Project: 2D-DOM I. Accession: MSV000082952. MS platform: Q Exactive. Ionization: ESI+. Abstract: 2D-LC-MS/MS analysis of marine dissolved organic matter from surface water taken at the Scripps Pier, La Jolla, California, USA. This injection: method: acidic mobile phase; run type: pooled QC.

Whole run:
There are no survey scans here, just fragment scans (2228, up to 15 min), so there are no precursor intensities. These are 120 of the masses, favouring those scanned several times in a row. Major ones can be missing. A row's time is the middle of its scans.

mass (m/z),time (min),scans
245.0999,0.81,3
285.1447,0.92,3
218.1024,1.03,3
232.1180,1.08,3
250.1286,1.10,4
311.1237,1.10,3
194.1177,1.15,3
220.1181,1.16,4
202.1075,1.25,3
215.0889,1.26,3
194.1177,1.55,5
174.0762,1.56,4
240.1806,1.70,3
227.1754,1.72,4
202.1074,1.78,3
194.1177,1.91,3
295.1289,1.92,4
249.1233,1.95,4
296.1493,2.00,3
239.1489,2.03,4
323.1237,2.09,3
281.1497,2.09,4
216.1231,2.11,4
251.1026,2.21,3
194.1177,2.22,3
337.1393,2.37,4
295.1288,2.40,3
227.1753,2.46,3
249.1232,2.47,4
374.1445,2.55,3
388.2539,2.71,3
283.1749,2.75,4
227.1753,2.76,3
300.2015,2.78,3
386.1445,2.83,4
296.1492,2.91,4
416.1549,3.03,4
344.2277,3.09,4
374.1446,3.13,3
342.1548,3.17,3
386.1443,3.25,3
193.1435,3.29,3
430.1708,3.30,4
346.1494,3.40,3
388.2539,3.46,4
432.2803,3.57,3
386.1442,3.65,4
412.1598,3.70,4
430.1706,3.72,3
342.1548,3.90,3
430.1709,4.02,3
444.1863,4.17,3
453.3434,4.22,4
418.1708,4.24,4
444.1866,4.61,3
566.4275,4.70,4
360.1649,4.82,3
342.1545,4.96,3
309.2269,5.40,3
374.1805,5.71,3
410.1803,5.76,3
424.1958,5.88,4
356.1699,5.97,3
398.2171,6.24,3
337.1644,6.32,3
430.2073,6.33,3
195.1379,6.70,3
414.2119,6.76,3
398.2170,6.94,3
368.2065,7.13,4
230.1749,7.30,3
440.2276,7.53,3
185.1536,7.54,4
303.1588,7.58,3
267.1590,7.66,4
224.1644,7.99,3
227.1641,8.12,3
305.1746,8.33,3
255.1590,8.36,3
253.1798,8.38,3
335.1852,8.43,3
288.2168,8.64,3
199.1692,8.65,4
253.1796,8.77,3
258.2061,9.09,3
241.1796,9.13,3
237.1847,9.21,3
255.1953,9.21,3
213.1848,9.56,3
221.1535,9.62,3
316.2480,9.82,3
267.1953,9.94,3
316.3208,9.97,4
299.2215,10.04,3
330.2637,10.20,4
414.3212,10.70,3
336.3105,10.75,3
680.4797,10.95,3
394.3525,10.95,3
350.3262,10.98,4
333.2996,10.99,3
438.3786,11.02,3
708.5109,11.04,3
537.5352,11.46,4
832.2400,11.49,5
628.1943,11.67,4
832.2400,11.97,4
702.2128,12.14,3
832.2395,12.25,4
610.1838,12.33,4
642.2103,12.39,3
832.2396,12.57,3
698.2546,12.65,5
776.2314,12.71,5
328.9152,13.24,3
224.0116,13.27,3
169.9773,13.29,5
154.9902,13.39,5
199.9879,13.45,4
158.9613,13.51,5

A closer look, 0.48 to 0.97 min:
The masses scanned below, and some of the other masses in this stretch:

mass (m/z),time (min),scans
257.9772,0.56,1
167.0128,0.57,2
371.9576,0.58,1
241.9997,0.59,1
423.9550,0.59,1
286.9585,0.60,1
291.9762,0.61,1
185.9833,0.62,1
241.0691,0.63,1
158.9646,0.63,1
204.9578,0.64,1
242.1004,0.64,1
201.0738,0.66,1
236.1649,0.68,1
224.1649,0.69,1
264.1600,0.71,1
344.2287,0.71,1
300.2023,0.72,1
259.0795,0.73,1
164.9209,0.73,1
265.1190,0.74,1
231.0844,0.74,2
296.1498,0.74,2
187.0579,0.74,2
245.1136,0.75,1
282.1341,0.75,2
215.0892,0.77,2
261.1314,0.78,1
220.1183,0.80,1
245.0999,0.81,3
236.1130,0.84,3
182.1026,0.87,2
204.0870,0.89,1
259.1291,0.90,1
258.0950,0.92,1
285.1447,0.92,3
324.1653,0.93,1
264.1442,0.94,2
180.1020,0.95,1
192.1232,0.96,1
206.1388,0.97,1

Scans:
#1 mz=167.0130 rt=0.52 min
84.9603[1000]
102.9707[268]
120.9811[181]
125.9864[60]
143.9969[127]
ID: Likely inorganic or metal-containing ion. Estimated probability 0.80.

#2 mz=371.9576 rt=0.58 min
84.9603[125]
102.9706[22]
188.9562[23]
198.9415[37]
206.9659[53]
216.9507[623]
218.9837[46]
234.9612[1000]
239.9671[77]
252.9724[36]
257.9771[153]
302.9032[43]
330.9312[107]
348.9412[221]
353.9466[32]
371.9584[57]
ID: Likely inorganic or metal-containing ion. Estimated probability 0.80.

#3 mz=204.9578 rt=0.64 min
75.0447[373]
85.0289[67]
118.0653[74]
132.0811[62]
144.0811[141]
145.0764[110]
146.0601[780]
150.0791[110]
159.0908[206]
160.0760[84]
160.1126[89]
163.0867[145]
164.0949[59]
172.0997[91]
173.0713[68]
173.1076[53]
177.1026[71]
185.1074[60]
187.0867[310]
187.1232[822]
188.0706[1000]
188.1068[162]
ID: Not annotated.

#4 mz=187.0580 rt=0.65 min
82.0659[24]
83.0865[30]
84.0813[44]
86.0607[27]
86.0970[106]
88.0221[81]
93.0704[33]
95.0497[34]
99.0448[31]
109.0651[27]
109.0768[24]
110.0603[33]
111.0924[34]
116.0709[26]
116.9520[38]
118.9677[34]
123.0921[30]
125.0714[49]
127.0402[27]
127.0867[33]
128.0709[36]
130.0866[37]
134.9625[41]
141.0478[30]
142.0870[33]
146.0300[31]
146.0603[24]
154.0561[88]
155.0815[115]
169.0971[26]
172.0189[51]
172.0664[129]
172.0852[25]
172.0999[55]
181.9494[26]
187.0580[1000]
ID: Small ions: 110.0603 C6H8NO+.

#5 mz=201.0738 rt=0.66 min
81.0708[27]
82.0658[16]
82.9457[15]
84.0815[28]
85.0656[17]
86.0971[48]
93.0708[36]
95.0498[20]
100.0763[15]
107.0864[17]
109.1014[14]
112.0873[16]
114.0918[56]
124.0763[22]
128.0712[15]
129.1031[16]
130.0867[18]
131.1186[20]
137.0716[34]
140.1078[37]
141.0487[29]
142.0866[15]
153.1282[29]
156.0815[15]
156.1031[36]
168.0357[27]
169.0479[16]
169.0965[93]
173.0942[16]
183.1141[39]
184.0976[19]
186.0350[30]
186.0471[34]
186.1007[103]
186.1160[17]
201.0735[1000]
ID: Precursor loses CH4O to 169.0479. Small ions: 137.0716 C7H9N2O+, 128.0712 C6H10NO2+, 124.0763 C7H10NO+, 82.0658 C5H8N+.

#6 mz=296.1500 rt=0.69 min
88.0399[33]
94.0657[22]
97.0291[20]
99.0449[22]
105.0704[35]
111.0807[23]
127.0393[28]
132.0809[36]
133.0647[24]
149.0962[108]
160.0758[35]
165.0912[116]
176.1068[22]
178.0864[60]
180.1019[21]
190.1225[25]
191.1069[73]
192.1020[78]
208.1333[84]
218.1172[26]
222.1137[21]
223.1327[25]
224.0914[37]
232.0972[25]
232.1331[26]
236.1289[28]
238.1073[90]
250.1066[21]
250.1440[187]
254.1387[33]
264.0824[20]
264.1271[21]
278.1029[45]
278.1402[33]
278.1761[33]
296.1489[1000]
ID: Likely formula C15H21NO5 ([M+H]+, ion C15H22NO5+). Estimated probability 0.87.
Assigned peaks: 88.0399 C3H6NO2+; 94.0657 C6H8N+; 97.0291 C5H5O2+; 99.0449 C5H7O2+; 105.0704 C8H9+; 111.0807 C7H11O+; 127.0393 C6H7O3+; 132.0809 C9H10N+; 133.0647 C9H9O+; 149.0962 C10H13O+; 160.0758 C10H10NO+; 165.0912 C10H13O2+; 176.1068 C11H14NO+; 178.0864 C10H12NO2+; 180.1019 C10H14NO2+; 190.1225 C12H16NO+; 191.1069 C12H15O2+; 192.1020 C11H14NO2+; 208.1333 C12H18NO2+ loss of C3H4O3; 218.1172 C13H16NO2+ loss of C2H6O3; 222.1137 C12H16NO3+ loss of C3H6O2; 223.1327 C13H19O3+ loss of C2H3NO2; 224.0914 C11H14NO4+ loss of C4H8O; 232.0972 C13H14NO3+; 232.1331 C14H18NO2+ loss of CH2O2 + H2O; 236.1289 C13H18NO3+ loss of C2H4O2; 238.1073 C12H16NO4+ loss of C3H6O; 250.1440 C14H20NO3+ loss of CH2O2; 254.1387 C13H20NO4+ loss of C2H2O; 278.1402 C15H20NO4+ loss of H2O; 296.1489 precursor

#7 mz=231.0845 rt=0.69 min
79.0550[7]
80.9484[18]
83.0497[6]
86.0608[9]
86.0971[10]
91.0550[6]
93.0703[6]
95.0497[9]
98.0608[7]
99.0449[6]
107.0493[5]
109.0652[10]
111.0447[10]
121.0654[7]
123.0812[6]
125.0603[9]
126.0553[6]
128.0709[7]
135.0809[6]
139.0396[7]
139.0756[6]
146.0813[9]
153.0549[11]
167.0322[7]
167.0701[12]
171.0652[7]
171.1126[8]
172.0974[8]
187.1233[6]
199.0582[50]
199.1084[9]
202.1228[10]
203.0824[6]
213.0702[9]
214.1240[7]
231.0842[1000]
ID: Precursor loses CH4O to 199.0582, C2H4O2 to 171.0652, CH2O2 + H2O to 167.0701. Small ions: 128.0709 C6H10NO2+, 126.0553 C6H8NO2+, 121.0654 C8H9O+, 107.0493 C7H7O+, 98.0608 C5H8NO+, 95.0497 C6H7O+, 93.0703 C7H9+, 91.0550 C7H7+, 86.0608 C4H8NO+.

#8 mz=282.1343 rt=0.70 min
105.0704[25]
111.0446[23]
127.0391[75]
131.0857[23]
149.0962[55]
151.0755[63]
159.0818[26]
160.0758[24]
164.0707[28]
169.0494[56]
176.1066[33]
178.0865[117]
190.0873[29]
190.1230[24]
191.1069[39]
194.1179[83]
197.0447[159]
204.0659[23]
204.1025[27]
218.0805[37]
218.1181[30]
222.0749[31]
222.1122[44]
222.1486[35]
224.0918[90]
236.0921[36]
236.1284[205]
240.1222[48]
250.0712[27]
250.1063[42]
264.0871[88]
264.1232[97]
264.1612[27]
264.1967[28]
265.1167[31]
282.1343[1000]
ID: Tentatively CC(=O)CC(C)NC(Cc1ccc(O)c(O)c1)C(=O)O or a related isomer (C14H19NO5, [M+H]+). Estimated probability 0.69.
Assigned peaks: 105.0704 C8H9+; 111.0446 C6H7O2+; 127.0391 C6H7O3+; 131.0857 C10H11+; 149.0962 C10H13O+; 151.0755 C9H11O2+; 159.0818 C11H11O+; 160.0758 C10H10NO+; 164.0707 C9H10NO2+; 169.0494 C8H9O4+; 176.1066 C11H14NO+; 178.0865 C10H12NO2+; 190.0873 C11H12NO2+ loss of C3H8O3; 190.1230 C12H16NO+ loss of C2H4O4; 191.1069 C12H15O2+ loss of C2H5NO3; 194.1179 C11H16NO2+ loss of C3H4O3; 197.0447 C9H9O5+ loss of C5H11N; 204.0659 C11H10NO3+; 204.1025 C12H14NO2+ loss of C2H6O3; 218.1181 C13H16NO2+ loss of CH2O2 + H2O; 222.1122 C12H16NO3+ loss of C2H4O2; 224.0918 C11H14NO4+ loss of C3H6O; 236.0921 C12H14NO4+ loss of C2H6O; 236.1284 C13H18NO3+ loss of CH2O2; 264.1232 C14H18NO4+ loss of H2O; 282.1343 precursor

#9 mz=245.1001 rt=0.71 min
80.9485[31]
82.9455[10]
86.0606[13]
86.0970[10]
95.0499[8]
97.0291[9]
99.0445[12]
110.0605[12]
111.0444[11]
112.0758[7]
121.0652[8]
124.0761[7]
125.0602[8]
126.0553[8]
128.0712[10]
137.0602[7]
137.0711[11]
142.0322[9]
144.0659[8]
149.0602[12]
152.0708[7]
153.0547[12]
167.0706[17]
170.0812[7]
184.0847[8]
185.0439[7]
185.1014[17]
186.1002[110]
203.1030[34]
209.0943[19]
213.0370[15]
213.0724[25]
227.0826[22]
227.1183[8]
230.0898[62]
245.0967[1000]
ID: Small ions: 170.0812 C8H12NO3+, 153.0547 C8H9O3+, 152.0708 C8H10NO2+, 137.0711 C7H9N2O+, 128.0712 C6H10NO2+, 126.0553 C6H8NO2+, 124.0761 C7H10NO+, 121.0652 C8H9O+, 112.0758 C6H10NO+, 110.0605 C6H8NO+, 95.0499 C6H7O+, 86.0970 C5H12N+, 86.0606 C4H8NO+.

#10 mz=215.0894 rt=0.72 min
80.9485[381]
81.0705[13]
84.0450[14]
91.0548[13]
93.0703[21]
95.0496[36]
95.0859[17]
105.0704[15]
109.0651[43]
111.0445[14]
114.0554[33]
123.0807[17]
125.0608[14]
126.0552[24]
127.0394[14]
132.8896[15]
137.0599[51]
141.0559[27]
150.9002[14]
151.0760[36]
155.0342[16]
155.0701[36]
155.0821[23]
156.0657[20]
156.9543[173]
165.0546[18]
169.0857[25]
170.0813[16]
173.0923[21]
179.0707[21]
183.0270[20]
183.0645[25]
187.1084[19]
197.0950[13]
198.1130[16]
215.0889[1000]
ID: Ion formula probably C8H16NaO5+. The call may need more than this one scan.

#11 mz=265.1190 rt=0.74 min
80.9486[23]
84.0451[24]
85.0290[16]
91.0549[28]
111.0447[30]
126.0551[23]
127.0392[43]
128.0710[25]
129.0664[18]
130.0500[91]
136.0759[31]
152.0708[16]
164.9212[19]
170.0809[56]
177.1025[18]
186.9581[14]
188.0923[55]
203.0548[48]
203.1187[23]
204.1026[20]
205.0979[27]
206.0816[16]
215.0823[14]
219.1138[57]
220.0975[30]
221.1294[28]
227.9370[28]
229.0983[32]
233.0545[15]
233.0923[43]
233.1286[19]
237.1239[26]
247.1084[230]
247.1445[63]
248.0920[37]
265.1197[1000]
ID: Likely formula C13H16N2O4 ([M+H]+, ion C13H17N2O4+). Estimated probability 0.75.
Assigned peaks: 84.0451 C4H6NO+; 85.0290 C4H5O2+; 91.0549 C7H7+; 111.0447 C6H7O2+; 126.0551 C6H8NO2+; 127.0392 C6H7O3+; 128.0710 C6H10NO2+; 129.0664 C5H9N2O2+; 130.0500 C5H8NO3+; 136.0759 C8H10NO+; 152.0708 C8H10NO2+; 170.0809 C8H12NO3+ loss of C5H5NO; 177.1025 C10H13N2O+ loss of C3H4O3; 188.0923 C8H14NO4+ loss of C5H3N; 203.1187 C12H15N2O+ loss of CH2O3; 204.1026 C12H14NO2+ loss of CH3NO2; 205.0979 C11H13N2O2+ loss of C2H4O2; 206.0816 C11H12NO3+ loss of C2H5NO; 215.0823 C12H11N2O2+; 219.1138 C12H15N2O2+ loss of CH2O2; 220.0975 C12H14NO3+ loss of CH3NO; 221.1294 C12H17N2O2+ loss of CO2; 229.0983 C13H13N2O2+ loss of 2 H2O; 233.0923 C12H13N2O3+ loss of CH4O; 237.1239 C12H17N2O3+ loss of CO; 247.1084 C13H15N2O3+ loss of H2O; 248.0920 C13H14NO4+ loss of NH3; 265.1197 precursor

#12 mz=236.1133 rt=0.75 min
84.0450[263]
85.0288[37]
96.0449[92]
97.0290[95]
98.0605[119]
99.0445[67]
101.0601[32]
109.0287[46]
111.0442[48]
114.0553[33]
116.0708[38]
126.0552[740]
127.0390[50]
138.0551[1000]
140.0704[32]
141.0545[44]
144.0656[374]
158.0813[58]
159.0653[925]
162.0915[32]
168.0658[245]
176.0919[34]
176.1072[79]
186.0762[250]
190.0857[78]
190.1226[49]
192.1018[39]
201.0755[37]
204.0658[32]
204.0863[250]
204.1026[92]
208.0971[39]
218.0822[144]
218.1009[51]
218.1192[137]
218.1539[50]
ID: Likely formula C9H17NO6 ([M+H]+, ion C9H18NO6+). Estimated probability 0.88.
Assigned peaks: 84.0450 C4H6NO+; 96.0449 C5H6NO+; 97.0290 C5H5O2+; 98.0605 C5H8NO+; 99.0445 C5H7O2+; 109.0287 C6H5O2+; 111.0442 C6H7O2+; 126.0552 C6H8NO2+; 127.0390 C6H7O3+; 138.0551 C7H8NO2+; 141.0545 C7H9O3+; 144.0656 C6H10NO3+ loss of C3H8O3; 158.0813 C7H12NO3+ loss of C2H6O3; 159.0653 C7H11O4+ loss of C2H7NO2; 168.0658 C8H10NO3+; 186.0762 C8H12NO4+; 204.0863 C8H14NO5+ loss of CH4O

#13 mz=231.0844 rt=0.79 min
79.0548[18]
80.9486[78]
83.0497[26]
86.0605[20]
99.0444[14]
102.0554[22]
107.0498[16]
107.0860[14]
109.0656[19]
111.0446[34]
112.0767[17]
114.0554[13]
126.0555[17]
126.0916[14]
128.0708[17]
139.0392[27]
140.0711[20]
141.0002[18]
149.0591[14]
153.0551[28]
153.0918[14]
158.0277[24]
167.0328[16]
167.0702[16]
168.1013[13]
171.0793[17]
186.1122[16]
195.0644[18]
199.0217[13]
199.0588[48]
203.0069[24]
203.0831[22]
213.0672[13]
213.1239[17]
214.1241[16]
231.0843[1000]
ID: Ion formula probably C8H16NaO6+. The call may need more than this one scan.

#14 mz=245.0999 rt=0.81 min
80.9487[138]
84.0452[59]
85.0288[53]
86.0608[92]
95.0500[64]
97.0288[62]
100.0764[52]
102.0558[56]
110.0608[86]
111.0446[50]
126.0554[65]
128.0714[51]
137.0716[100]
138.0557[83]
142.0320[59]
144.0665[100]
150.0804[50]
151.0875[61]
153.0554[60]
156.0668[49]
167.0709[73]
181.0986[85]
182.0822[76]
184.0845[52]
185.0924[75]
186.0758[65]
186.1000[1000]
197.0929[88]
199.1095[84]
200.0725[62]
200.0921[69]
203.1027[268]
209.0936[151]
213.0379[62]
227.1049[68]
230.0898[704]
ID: Small ions: 151.0875 C8H11N2O+, 138.0557 C7H8NO2+, 137.0716 C7H9N2O+, 128.0714 C6H10NO2+, 126.0554 C6H8NO2+, 110.0608 C6H8NO+, 100.0764 C5H10NO+, 95.0500 C6H7O+.

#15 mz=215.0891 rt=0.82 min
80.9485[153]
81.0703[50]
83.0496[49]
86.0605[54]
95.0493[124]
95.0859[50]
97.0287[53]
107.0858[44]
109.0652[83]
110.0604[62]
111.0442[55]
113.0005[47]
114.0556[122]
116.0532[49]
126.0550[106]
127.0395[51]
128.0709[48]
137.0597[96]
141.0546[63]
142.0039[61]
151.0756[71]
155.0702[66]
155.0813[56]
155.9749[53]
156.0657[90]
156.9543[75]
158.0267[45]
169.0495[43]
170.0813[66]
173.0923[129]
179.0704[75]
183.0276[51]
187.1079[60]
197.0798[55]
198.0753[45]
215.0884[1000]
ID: Ion formula probably C8H16NaO5+. The call may need more than this one scan.

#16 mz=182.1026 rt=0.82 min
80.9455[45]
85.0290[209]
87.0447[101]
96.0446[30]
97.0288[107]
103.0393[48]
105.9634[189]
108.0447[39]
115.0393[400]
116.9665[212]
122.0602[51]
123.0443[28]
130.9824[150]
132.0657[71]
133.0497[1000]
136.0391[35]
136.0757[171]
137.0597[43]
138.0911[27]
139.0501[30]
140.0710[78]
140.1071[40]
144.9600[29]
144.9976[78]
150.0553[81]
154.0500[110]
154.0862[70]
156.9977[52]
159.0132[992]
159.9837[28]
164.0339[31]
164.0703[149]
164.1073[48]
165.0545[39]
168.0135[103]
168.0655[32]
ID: Likely formula C6H12O5 ([M+NH4]+, ion C6H16NO5+).

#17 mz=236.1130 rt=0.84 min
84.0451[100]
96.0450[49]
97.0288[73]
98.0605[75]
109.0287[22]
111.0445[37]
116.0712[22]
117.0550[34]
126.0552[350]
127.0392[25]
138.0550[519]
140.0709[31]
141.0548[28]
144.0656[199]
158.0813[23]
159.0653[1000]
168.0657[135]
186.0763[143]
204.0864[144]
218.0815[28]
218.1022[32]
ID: Likely formula C9H17NO6 ([M+H]+, ion C9H18NO6+). Estimated probability 0.90.
Assigned peaks: 84.0451 C4H6NO+; 96.0450 C5H6NO+; 97.0288 C5H5O2+; 98.0605 C5H8NO+; 126.0552 C6H8NO2+; 138.0550 C7H8NO2+; 144.0656 C6H10NO3+ loss of C3H8O3; 159.0653 C7H11O4+ loss of C2H7NO2; 168.0657 C8H10NO3+; 186.0763 C8H12NO4+; 204.0864 C8H14NO5+ loss of CH4O

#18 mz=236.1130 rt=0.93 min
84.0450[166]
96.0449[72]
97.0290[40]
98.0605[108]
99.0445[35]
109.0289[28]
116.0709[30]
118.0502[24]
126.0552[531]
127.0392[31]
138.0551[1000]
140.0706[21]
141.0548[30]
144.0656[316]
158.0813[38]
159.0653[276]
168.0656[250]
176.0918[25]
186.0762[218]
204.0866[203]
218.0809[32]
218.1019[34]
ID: [M+H]+ of C9H17NO6; probably Methyl 2-acetamido-2-deoxy-glucopyranoside, COC1OC(CO)C(O)C(O)C1NC(C)=O or a near isomer. Estimated probability 0.77. Likely class: Organooxygen compounds.
Assigned peaks: 84.0450 C4H6NO+; 96.0449 C5H6NO+; 98.0605 C5H8NO+; 126.0552 C6H8NO2+; 138.0551 C7H8NO2+; 144.0656 C6H10NO3+ loss of C3H8O3; 159.0653 C7H11O4+ loss of C2H7NO2; 168.0656 C8H10NO3+; 186.0762 C8H12NO4+; 204.0866 C8H14NO5+ loss of CH4O

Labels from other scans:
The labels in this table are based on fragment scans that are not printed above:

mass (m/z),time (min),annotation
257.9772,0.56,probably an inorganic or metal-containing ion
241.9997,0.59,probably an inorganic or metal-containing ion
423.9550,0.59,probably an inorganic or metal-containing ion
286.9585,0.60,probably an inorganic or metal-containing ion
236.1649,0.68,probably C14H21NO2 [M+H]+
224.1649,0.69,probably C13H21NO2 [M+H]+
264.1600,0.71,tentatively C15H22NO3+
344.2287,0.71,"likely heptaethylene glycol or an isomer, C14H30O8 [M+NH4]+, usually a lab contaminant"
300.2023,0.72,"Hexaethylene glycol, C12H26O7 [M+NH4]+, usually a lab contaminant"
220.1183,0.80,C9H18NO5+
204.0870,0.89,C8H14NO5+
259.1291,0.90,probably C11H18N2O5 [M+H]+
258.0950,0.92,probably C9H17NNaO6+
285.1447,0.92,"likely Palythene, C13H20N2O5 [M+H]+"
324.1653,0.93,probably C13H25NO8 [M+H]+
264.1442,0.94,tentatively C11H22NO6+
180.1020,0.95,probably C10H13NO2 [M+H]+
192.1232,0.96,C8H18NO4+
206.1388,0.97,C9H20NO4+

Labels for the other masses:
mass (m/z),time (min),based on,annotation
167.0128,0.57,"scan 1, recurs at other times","probably an inorganic or metal-containing ion (perhaps background, or a peak's tail)"
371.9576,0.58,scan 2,probably an inorganic or metal-containing ion
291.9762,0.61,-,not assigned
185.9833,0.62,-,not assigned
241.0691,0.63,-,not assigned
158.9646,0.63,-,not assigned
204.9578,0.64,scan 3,not assigned
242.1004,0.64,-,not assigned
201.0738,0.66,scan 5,not assigned
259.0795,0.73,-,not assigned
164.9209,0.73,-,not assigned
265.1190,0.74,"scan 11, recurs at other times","probably C13H16N2O4 [M+H]+ (perhaps background, or a peak's tail)"
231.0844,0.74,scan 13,tentatively C8H16NaO6+
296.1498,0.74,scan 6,probably C15H21NO5 [M+H]+
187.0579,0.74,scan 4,not assigned
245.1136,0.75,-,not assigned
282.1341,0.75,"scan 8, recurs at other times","tentatively CC(=O)CC(C)NC(Cc1ccc(O)c(O)c1)C(=O)O or an isomer, C14H19NO5 [M+H]+ (perhaps background, or a peak's tail)"
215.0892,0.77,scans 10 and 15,tentatively C8H16NaO5+
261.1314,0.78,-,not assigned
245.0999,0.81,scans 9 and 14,not assigned
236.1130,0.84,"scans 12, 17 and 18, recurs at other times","likely Methyl 2-acetamido-2-deoxy-glucopyranoside or an isomer, C9H17NO6 [M+H]+ (perhaps background, or a peak's tail)"
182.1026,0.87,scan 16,probably C6H12O5 [M+NH4]+